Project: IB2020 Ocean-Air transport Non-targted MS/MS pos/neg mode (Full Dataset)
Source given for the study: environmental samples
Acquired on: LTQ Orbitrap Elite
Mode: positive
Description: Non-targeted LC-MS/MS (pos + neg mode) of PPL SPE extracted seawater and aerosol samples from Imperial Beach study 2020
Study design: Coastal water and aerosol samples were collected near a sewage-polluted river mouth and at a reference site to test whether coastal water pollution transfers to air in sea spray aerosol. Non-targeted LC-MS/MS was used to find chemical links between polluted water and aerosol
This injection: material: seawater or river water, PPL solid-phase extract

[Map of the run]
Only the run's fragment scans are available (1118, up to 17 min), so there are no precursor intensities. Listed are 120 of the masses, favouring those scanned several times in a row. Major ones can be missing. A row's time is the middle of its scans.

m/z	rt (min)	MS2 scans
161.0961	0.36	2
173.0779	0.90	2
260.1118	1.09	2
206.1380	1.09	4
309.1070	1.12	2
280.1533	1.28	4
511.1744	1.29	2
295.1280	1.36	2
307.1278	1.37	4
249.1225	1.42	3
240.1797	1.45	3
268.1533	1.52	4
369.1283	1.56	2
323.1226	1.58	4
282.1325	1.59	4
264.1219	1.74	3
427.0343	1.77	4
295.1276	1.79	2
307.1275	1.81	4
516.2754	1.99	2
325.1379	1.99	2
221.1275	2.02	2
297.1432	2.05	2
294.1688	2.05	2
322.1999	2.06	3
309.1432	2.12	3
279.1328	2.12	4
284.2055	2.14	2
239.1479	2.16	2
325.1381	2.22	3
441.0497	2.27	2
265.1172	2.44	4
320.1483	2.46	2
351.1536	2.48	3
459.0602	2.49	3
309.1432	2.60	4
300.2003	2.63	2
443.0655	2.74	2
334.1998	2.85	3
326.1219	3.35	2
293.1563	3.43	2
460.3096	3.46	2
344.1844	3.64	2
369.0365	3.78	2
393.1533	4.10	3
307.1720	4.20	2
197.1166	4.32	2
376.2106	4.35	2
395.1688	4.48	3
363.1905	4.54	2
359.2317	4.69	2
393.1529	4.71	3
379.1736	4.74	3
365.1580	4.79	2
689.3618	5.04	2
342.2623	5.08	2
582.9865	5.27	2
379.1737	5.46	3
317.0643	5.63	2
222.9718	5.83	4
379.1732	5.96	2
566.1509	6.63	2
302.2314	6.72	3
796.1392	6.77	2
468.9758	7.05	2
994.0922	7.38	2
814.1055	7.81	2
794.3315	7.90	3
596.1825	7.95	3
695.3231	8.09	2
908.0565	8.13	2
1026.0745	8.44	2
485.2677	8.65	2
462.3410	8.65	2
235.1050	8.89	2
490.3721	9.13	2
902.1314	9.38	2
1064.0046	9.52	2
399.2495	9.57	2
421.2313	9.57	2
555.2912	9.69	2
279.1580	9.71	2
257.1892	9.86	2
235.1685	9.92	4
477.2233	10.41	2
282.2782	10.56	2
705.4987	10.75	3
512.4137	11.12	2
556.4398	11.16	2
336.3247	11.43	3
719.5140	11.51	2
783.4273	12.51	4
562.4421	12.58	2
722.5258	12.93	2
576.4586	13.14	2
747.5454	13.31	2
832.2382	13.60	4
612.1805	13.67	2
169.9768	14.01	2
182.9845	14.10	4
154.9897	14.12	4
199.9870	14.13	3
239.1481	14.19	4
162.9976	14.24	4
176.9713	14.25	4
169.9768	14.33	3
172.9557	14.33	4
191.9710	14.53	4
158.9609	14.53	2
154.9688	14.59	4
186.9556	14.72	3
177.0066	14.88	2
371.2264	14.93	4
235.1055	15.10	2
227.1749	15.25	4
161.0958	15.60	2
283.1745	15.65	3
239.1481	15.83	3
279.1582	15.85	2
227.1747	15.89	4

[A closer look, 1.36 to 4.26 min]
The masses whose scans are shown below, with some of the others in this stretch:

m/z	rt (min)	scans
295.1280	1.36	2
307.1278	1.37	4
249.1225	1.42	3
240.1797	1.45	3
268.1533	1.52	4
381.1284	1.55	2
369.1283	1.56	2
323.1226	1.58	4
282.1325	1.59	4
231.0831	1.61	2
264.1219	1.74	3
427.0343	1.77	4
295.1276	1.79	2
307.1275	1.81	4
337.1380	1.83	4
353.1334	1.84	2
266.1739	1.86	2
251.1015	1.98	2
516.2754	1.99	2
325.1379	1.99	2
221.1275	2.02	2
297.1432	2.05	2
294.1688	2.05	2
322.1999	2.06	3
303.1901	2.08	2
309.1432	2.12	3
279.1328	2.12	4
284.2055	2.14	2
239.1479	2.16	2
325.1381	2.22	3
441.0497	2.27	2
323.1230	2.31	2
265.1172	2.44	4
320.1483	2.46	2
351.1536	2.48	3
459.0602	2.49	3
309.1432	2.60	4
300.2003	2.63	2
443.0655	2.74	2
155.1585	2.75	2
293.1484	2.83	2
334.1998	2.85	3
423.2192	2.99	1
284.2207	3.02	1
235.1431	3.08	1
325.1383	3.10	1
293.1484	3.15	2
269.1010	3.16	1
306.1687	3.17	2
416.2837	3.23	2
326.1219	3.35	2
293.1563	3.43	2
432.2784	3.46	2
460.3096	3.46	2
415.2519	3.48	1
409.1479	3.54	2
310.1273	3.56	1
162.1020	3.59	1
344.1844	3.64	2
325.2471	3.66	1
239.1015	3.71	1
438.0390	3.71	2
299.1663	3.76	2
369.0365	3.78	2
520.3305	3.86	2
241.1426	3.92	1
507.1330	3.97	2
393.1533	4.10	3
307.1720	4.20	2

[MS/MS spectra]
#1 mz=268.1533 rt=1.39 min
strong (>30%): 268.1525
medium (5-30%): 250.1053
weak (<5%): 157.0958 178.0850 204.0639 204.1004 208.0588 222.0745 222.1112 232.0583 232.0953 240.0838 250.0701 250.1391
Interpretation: Tentative composition C14H22NO4+. Another ion of the same compound would help confirm this.

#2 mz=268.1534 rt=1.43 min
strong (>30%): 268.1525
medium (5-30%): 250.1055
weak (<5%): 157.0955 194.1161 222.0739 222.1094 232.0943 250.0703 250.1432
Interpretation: Tentative composition C14H22NO4+. Another ion of the same compound would help confirm this.

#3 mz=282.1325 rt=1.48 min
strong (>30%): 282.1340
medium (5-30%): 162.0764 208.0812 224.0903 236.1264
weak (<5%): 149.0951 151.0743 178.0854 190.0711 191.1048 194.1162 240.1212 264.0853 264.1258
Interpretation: Mass differences fit C2H2O to 240.1212, CH2O2 to 236.1264. By mass alone: 162.0764 C7H8N5+, 151.0743 C9H11O2+, 149.0951 C10H13O+.

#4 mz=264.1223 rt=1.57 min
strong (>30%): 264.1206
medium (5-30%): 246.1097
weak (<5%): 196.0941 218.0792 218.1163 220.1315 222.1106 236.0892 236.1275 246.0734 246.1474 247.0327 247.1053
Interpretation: C14H18NO4+; most likely C14H17NO4 as [M+H]+. No structure assigned. (p = 0.71).
Fragment ions: 218.0792 = C12H12NO3+ (C2H6O lost); 218.1163 = C13H16NO2+ (CH2O2 lost); 220.1315 = C13H18NO2+ (CO2 lost); 222.1106 = C12H16NO3+ (C2H2O lost); 236.0892 = C12H14NO4+ (C2H4 lost); 246.1097 = C14H16NO3+ (H2O lost); 264.1206 = C14H18NO4+ (precursor)

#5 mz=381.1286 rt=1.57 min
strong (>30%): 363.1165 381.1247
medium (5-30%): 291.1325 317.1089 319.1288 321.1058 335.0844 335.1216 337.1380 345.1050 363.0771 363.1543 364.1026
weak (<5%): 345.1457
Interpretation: Reads as metal adduct ion. (p = 0.64)

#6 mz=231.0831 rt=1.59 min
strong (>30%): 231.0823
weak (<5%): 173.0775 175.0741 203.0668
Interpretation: C8H16NaO6+; most likely C8H16O6 as [M+Na]+. No structure assigned.

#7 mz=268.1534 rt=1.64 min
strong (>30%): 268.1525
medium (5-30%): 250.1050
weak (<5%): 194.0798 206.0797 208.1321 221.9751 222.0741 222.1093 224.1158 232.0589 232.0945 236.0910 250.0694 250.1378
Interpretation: Ion formula C14H22NO4+; adduct and structure open. Another ion of the same compound would help confirm this.

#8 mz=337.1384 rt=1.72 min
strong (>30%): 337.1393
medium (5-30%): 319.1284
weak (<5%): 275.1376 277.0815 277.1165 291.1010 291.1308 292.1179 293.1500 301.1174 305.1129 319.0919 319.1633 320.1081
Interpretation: Mass differences fit 2 H2O to 301.1174, CH2O2 to 291.1308.

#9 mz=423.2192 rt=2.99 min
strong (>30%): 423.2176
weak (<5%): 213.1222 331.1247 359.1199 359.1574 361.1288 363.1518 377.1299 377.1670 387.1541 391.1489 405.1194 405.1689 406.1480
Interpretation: Ion formula C17H36NaO10+; adduct and structure open. Another ion of the same compound would help confirm this.

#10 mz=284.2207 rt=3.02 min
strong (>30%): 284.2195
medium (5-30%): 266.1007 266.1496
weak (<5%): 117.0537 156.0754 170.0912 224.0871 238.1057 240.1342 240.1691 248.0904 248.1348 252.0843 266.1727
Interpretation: Tentative composition C16H30NO3+. This spectrum alone may not be enough to confirm it.

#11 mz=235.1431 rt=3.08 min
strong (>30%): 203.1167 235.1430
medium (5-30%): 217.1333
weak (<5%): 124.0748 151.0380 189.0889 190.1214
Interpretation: Tentative composition C13H19N2O2+. (p = 0.84).
Fragment ions: 124.0748 = C7H10NO+; 189.0889 = C12H13O2+ (CH6N2 lost); 190.1214 = C12H16NO+ (CH3NO lost); 203.1167 = C12H15N2O+ (CH4O lost); 235.1430 = C13H19N2O2+ (precursor)

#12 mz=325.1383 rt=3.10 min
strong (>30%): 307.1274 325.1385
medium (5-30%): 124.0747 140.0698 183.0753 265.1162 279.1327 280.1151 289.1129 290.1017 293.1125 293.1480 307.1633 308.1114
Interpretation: C15H21N2O6+; most likely C15H20N2O6 as [M+H]+. No structure assigned. (p = 0.76).
Fragment ions: 124.0747 = C7H10NO+; 140.0698 = C7H10NO2+; 183.0753 = C8H11N2O3+; 265.1162 = C13H17N2O4+ (C2H4O2 lost); 279.1327 = C14H19N2O4+ (CH2O2 lost); 280.1151 = C14H18NO5+ (CH3NO lost); 307.1274 = C15H19N2O5+ (H2O lost); 308.1114 = C15H18NO6+ (NH3 lost); 325.1385 = C15H21N2O6+ (precursor)

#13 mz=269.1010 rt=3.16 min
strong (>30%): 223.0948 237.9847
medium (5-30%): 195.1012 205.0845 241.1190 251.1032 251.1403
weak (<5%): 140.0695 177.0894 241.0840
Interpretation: C13H17O6+; most likely C13H16O6 as [M+H]+. No structure assigned. (p = 0.83).
Fragment ions: 177.0894 = C11H13O2+ (C2H4O4 lost); 195.1012 = C11H15O3+ (C2H2O3 lost); 205.0845 = C12H13O3+ (CH2O2 + H2O lost); 223.0948 = C12H15O4+ (CH2O2 lost)

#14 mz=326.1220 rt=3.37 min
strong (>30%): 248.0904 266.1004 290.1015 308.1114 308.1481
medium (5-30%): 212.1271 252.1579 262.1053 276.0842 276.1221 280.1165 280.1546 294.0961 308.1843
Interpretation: C15H20NO7+; most likely C15H19NO7 as [M+H]+. No structure assigned. A better scan would help confirm this. (p = 0.72).
Fragment ions: 212.1271 = C11H18NO3+; 248.0904 = C13H14NO4+ (C2H6O3 lost); 262.1053 = C14H16NO4+ (CH2O2 + H2O lost); 266.1004 = C13H16NO5+ (C2H4O2 lost); 276.0842 = C14H14NO5+; 280.1165 = C14H18NO5+ (CH2O2 lost); 294.0961 = C14H16NO6+ (CH4O lost); 308.1114 = C15H18NO6+ (H2O lost)

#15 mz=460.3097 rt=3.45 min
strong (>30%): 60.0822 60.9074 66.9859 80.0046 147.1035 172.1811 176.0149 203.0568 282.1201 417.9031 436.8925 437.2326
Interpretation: Tentative composition C20H46NO10+. A better scan would help confirm this.

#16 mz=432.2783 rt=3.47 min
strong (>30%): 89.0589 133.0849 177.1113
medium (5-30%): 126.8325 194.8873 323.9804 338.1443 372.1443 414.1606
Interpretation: Likely Nonaethylene glycol, OCCOCCOCCOCCOCCOCCOCCOCCOCCO (C18H38O10, [M+NH4]+). (p = 0.83). Likely class: Organooxygen compounds.
Fragment ions: 89.0589 = C4H9O2+; 133.0849 = C6H13O3+; 177.1113 = C8H17O4+
Possible structures for C18H38O10 [M+NH4]+ (probability): Nonaethylene glycol, OCCOCCOCCOCCOCCOCCOCCOCCOCCO, p=0.83; none of these, p=0.17

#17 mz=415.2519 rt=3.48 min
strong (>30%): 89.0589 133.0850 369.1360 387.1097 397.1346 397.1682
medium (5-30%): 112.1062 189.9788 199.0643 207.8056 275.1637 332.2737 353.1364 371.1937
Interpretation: Elutes with scan 16, and the two masses fit one molecule, C18H38O10, as [M+NH4]+ there and [M+H]+ here. Likely Nonaethylene glycol, OCCOCCOCCOCCOCCOCCOCCOCCOCCO (C18H38O10, [M+H]+).

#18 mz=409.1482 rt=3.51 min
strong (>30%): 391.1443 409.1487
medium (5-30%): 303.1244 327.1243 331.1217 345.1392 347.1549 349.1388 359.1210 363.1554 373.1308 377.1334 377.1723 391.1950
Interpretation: Ion formula C20H25O9+; adduct and structure open. A better scan would help confirm this.

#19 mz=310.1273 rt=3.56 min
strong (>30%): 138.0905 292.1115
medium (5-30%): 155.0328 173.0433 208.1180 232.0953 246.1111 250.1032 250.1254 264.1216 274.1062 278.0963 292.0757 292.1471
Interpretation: Mass differences fit CH2O2 to 264.1216. By mass alone: 173.0433 C7H9O5+, 155.0328 C7H7O4+, 138.0905 C8H12NO+.

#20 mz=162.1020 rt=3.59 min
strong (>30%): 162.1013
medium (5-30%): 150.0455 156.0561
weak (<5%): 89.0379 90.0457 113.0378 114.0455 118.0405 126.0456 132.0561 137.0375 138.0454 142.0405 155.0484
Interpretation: By mass alone: 89.0379 C7H5+.

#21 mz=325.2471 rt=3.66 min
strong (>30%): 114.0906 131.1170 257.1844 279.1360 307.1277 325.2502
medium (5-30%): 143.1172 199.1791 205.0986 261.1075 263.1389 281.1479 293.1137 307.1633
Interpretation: Mass differences fit C5H8 to 257.1844. By mass alone: 143.1172 C7H15N2O+, 131.1170 C6H15N2O+, 114.0906 C6H12NO+.

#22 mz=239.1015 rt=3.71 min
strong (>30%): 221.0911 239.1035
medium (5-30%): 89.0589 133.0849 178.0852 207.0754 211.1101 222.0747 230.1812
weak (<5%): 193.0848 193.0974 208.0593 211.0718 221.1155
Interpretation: Mass differences fit NH3 to 222.0747, H2O to 221.0911, CH5N to 208.0593, CH4O to 207.0754. By mass alone: 133.0849 C6H13O3+, 89.0589 C4H9O2+. Often a marker: 133.0849 (polyethylene glycol unit), 89.0589 (polyethylene glycol unit); isomers are possible.

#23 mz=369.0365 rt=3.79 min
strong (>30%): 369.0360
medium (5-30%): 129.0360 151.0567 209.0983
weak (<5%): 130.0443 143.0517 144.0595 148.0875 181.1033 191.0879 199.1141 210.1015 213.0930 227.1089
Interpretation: Candidate ion formulas, none certain: C16H18O4PS2+ 0.41; C17H18ClO3S2+ 0.09.

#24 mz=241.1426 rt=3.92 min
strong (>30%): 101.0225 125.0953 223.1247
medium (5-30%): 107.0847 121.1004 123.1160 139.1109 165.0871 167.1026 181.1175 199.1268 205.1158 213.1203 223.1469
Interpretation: By mass alone: 139.1109 C9H15O+, 125.0953 C8H13O+, 123.1160 C9H15+, 121.1004 C9H13+, 107.0847 C8H11+, 101.0225 C4H5O3+.

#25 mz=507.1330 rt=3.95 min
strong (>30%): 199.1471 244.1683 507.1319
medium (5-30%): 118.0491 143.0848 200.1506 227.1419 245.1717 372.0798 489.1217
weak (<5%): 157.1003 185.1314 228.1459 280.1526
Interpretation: Mass differences fit H2O to 489.1217. By mass alone: 157.1003 C12H13+, 143.0848 C11H11+, 118.0491 C4H8NO3+.

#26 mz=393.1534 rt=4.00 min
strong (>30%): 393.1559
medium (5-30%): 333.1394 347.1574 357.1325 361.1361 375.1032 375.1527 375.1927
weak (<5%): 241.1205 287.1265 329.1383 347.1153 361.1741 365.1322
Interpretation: Not annotated.

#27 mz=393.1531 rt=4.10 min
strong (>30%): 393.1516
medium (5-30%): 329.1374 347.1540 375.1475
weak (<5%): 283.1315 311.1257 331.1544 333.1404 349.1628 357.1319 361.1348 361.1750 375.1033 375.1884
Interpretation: Ion formula C20H25O8+; adduct and structure open. A better scan would help confirm this.

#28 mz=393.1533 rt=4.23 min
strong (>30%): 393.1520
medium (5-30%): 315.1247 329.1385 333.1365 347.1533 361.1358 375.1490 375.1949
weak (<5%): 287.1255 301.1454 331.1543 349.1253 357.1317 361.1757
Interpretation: Ion formula C20H25O8+; adduct and structure open. A better scan would help confirm this.

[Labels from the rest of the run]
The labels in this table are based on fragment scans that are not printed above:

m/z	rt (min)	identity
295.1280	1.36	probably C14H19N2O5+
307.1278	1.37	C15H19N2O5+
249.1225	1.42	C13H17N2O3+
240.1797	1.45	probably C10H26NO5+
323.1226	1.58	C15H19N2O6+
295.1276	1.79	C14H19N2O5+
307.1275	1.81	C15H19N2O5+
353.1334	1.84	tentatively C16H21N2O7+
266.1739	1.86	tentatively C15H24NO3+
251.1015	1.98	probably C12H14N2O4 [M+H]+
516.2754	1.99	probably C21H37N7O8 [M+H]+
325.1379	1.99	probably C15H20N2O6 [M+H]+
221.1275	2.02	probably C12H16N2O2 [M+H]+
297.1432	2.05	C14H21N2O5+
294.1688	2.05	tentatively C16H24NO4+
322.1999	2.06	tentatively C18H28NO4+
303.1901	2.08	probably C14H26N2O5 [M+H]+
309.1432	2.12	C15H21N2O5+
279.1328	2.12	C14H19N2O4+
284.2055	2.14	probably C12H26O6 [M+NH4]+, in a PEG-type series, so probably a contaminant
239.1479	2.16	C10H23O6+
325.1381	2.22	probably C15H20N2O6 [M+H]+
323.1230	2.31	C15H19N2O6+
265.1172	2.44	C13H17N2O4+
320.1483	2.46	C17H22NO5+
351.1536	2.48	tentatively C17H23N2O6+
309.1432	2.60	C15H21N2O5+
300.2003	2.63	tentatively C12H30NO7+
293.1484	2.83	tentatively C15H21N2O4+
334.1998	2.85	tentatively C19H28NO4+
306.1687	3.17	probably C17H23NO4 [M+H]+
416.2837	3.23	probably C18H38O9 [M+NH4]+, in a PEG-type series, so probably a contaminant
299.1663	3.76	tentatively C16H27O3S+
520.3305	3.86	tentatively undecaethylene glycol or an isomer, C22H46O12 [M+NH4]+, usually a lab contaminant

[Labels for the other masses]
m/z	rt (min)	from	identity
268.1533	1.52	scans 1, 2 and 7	tentatively C14H22NO4+
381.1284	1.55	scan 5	probably a metal adduct ion
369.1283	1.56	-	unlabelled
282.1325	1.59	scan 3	unlabelled
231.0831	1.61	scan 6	probably C8H16O6 [M+Na]+
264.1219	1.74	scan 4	probably C14H17NO4 [M+H]+
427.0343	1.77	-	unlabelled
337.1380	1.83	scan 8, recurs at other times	unlabelled (perhaps background, or a peak's tail)
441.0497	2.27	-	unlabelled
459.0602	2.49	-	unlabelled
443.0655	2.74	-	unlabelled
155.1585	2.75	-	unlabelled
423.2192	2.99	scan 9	probably C17H36NaO10+
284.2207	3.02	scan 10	tentatively C16H30NO3+
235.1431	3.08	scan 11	tentatively C13H19N2O2+
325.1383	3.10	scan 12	probably C15H20N2O6 [M+H]+
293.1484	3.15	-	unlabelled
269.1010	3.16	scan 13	probably C13H16O6 [M+H]+
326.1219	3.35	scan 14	probably C15H19NO7 [M+H]+
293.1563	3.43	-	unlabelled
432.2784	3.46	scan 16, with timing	probably [M+NH4]+ of the molecule that gives 415.2519 (likely Nonaethylene glycol), usually a lab contaminant
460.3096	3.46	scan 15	tentatively C20H46NO10+, in a PEG-type series, so probably a contaminant
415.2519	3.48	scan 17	likely Nonaethylene glycol, C18H38O10 [M+H]+, usually a lab contaminant
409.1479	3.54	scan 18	probably C20H25O9+
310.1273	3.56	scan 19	unlabelled
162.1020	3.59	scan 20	unlabelled
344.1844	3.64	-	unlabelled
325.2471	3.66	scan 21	unlabelled
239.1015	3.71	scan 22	unlabelled
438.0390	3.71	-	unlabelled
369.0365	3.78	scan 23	unlabelled
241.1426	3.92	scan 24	unlabelled
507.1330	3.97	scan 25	unlabelled
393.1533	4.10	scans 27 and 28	probably C20H25O8+
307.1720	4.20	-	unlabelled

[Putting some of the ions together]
- At 3.48 min, 2 masses probably come from one molecule, likely Nonaethylene glycol (C18H38O10), usually a lab contaminant: 415.2519 [M+H]+ and 432.2784 [M+NH4]+.